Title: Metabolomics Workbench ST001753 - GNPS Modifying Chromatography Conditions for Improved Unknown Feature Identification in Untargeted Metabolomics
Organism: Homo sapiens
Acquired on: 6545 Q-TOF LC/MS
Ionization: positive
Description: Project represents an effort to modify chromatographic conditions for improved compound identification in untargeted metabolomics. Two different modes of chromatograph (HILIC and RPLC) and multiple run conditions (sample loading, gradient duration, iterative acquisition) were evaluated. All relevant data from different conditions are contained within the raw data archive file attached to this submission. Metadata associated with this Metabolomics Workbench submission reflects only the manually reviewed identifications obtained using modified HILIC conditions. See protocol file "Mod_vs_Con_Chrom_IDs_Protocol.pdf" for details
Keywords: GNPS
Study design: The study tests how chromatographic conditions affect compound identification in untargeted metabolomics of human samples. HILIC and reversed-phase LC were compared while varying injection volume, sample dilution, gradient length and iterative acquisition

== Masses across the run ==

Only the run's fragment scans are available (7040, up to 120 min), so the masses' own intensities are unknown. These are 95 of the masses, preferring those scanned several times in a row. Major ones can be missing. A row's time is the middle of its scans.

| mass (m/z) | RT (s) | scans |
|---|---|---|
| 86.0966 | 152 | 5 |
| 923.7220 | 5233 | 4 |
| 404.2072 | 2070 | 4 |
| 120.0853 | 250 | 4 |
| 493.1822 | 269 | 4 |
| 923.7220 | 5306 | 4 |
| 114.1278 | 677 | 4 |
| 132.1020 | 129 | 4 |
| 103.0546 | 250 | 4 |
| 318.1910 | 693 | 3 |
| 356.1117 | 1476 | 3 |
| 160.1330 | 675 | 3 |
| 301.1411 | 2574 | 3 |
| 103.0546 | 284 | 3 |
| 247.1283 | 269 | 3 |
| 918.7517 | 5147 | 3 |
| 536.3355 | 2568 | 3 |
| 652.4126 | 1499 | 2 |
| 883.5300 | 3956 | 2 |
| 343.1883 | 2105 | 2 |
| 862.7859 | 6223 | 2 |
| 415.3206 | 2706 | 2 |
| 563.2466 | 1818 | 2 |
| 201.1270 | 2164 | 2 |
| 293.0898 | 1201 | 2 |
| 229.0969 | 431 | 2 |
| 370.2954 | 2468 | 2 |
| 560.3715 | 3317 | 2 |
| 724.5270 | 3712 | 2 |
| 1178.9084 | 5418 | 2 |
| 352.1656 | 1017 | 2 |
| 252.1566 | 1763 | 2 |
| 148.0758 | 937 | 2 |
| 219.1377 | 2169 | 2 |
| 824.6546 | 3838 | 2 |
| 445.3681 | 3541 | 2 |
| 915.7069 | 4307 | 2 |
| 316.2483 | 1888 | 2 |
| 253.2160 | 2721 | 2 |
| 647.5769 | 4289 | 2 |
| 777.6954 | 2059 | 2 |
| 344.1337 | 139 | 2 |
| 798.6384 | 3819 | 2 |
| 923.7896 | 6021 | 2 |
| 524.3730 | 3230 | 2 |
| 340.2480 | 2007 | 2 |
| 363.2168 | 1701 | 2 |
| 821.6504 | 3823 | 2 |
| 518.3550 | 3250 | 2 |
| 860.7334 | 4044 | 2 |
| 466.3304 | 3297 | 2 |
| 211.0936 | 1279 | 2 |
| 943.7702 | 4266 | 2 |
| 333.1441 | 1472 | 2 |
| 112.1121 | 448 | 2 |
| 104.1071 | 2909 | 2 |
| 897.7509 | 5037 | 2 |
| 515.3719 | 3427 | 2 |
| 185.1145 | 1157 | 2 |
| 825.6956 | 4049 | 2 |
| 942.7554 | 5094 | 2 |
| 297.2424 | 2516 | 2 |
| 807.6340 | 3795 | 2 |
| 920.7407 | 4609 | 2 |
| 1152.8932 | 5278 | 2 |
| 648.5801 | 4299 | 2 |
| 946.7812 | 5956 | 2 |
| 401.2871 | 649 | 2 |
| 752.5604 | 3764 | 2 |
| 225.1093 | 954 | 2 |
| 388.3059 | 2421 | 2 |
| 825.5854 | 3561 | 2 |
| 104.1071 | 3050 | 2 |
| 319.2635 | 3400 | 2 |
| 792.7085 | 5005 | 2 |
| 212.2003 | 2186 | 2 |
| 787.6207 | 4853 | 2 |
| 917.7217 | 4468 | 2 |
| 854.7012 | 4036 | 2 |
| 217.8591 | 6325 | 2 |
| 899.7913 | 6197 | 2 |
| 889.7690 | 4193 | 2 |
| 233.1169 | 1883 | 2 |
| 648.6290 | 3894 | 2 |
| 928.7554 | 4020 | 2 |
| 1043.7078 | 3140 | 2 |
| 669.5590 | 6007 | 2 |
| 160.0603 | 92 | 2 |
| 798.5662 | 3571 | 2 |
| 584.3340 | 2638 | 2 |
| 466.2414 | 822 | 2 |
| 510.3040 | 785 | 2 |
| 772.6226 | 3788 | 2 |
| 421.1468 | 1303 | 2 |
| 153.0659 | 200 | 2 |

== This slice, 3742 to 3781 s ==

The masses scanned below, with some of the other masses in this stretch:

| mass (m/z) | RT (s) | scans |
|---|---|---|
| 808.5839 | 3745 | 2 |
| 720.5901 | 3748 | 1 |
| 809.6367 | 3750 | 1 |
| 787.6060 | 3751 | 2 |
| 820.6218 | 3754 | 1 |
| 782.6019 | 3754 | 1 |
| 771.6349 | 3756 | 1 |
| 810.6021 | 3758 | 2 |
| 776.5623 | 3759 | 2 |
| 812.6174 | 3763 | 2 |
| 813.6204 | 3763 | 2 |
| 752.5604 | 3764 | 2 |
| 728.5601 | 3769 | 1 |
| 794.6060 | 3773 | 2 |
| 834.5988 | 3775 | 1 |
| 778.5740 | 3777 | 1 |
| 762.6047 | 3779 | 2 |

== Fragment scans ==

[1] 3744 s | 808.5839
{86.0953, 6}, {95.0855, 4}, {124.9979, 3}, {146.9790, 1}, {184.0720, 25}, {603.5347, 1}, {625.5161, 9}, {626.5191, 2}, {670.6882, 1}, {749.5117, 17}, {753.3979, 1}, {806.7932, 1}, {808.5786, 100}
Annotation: Neutral losses: C3H9N to 749.5117. Ion formula probably C44H84NNaO8P+. This ion alone may not settle the call. Confidence 0.75.

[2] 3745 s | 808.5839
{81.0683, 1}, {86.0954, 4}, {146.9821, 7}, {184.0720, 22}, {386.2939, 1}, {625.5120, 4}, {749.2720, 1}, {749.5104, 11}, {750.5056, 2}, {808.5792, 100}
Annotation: Neutral losses: C3H9N to 749.5104. Ion formula probably C44H84NNaO8P+. This ion alone may not settle the call. Confidence 0.61.

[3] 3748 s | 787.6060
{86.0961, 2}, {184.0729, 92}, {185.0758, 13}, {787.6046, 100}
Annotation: Ion formula probably C44H85NO8P+. What was isolated is the M+1 isotope of that ion. Confidence 0.74.

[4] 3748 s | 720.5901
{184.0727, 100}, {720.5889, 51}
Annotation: [M+H]+ of PC O-32:0, C40H82NO7P. Confidence 0.93.

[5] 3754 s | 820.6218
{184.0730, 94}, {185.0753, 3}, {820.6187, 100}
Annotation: Likely the lipid PC O-40:6 (C48H86NO7P, [M+H]+). Confidence 0.73.

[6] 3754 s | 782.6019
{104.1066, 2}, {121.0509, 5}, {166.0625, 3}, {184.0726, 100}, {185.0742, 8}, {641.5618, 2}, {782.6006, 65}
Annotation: Ion formula probably C43H86NNaO7P+. Confidence 0.54.

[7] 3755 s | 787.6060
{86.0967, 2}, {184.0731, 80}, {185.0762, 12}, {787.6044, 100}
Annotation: Ion formula probably C44H85NO8P+. What was isolated is the M+1 isotope of that ion. Confidence 0.67.

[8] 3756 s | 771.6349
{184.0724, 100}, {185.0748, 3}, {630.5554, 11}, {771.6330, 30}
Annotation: Fragments: 630.5554 C37H77NO4P+, 184.0724 C5H15NO4P+. Fragments are those of a sphingomyelin. Mass fits SM 39:2;O2, C44H87N2O6P, as [M+H]+.

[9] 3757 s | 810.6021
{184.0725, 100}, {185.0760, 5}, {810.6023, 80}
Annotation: C46H85NO8P+; most likely C46H84NO8P as [M+H]+. No structure assigned. Confidence 0.94. Likely class: Glycerophospholipids.

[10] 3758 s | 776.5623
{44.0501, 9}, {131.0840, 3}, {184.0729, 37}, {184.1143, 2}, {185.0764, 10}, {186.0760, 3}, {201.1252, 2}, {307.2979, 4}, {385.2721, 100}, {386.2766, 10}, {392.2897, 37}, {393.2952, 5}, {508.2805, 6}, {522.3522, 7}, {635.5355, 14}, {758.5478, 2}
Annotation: Peaks explained: 392.2897 C20H43NO4P+, 184.0729 C5H15NO4P+, 44.0501 C2H6N+. The ion is C45H79NO7P+. Confidence 1.00. Likely class: Glycerophospholipids.

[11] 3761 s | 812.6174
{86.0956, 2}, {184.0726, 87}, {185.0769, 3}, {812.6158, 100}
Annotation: C46H87NO8P+; most likely C46H86NO8P as [M+H]+. No structure assigned. Confidence 1.00.

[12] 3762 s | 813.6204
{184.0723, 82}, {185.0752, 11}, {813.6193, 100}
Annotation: [M+H]+ of PC 38:3, C46H86NO8P. What was isolated is the M+1 isotope of that ion. Confidence 0.93.

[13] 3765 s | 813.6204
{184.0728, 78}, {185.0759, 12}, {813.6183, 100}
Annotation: [M+H]+ of PC 38:3, C46H86NO8P. What was isolated is the M+1 isotope of that ion. Confidence 0.92.

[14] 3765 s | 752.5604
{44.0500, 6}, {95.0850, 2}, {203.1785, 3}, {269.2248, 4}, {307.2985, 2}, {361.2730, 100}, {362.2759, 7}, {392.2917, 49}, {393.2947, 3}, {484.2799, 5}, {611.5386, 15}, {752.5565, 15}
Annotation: Assigned ions: 392.2917 C20H43NO4P+, 361.2730 C23H37O3+. [M+H]+ of PE O-38:5, C43H78NO7P. Confidence 0.98.

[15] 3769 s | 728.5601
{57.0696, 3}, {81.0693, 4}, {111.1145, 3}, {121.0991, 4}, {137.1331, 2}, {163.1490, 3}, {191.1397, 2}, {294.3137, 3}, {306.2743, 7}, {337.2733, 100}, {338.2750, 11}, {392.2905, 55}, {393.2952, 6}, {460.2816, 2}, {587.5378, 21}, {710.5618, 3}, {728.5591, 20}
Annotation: Neutral losses: C2H8NO4P to 587.5378. Tentatively the lipid PE O-36:3 (C41H78NO7P, [M+H]+). Confidence 0.50.

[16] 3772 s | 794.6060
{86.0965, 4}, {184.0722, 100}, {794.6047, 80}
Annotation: C46H85NO7P+; most likely C46H84NO7P as [M+H]+. No structure assigned. Confidence 0.96. Likely class: Glycerophospholipids.

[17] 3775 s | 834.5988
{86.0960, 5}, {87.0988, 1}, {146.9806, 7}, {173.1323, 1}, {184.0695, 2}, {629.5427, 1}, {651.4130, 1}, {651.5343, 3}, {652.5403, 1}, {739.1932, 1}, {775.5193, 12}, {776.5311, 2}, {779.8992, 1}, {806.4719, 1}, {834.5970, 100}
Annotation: Peaks explained: 651.5343 C43H71O4+, 146.9806 C2H5NaO4P+, 86.0960 C5H12N+. Ion formula probably C46H86NNaO8P+. Confidence 0.65. Likely class: Glycerophospholipids.

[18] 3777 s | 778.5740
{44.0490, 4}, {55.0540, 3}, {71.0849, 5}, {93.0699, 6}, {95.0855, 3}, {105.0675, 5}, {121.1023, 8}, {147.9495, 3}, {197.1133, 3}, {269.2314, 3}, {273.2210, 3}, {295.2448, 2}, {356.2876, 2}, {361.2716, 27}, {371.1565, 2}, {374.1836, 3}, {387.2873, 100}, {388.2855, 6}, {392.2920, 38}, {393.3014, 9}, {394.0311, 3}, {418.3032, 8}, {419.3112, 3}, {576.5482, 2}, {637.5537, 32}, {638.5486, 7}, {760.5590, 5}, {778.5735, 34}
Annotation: Neutral losses: C2H8NO4P to 637.5537. Assigned product ions: 392.2920 C20H43NO4P+, 388.2855 C24H38NO3+, 387.2873 C25H39O3+, 361.2716 C23H37O3+, 93.0699 C7H9+, 71.0849 C5H11+. Tentatively the lipid PE O-40:6 (C45H80NO7P, [M+H]+). Confidence 0.53.

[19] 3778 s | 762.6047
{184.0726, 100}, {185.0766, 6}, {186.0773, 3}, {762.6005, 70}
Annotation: Fragments are those of a phosphatidylcholine. Mass fits PC 34:0, C42H84NO8P, as [M+H]+.

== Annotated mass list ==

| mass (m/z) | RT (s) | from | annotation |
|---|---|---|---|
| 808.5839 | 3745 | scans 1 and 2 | tentatively C44H84NNaO8P+ |
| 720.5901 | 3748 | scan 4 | PC O-32:0, C40H82NO7P [M+H]+ |
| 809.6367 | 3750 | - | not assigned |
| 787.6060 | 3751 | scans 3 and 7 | perhaps an isotope peak of C44H85NO8P+ |
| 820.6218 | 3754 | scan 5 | likely PC O-40:6, C48H86NO7P [M+H]+ |
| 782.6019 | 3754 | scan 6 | tentatively C43H86NNaO7P+ |
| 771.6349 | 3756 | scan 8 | SM 39:2;O2, C44H87N2O6P [M+H]+ |
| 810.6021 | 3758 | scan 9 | probably C46H84NO8P [M+H]+ |
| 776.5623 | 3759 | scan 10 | C45H79NO7P+ |
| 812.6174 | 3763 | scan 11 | probably C46H86NO8P [M+H]+ |
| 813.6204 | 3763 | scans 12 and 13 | perhaps an isotope peak of C46H87NO8P+ |
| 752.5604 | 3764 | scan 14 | PE O-38:5, C43H78NO7P [M+H]+ |
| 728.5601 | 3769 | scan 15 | tentatively PE O-36:3, C41H78NO7P [M+H]+ |
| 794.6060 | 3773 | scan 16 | probably C46H84NO7P [M+H]+ |
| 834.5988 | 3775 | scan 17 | tentatively C46H86NNaO8P+ |
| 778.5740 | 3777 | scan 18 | tentatively PE O-40:6, C45H80NO7P [M+H]+ |
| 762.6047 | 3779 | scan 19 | PC 34:0, C42H84NO8P [M+H]+ |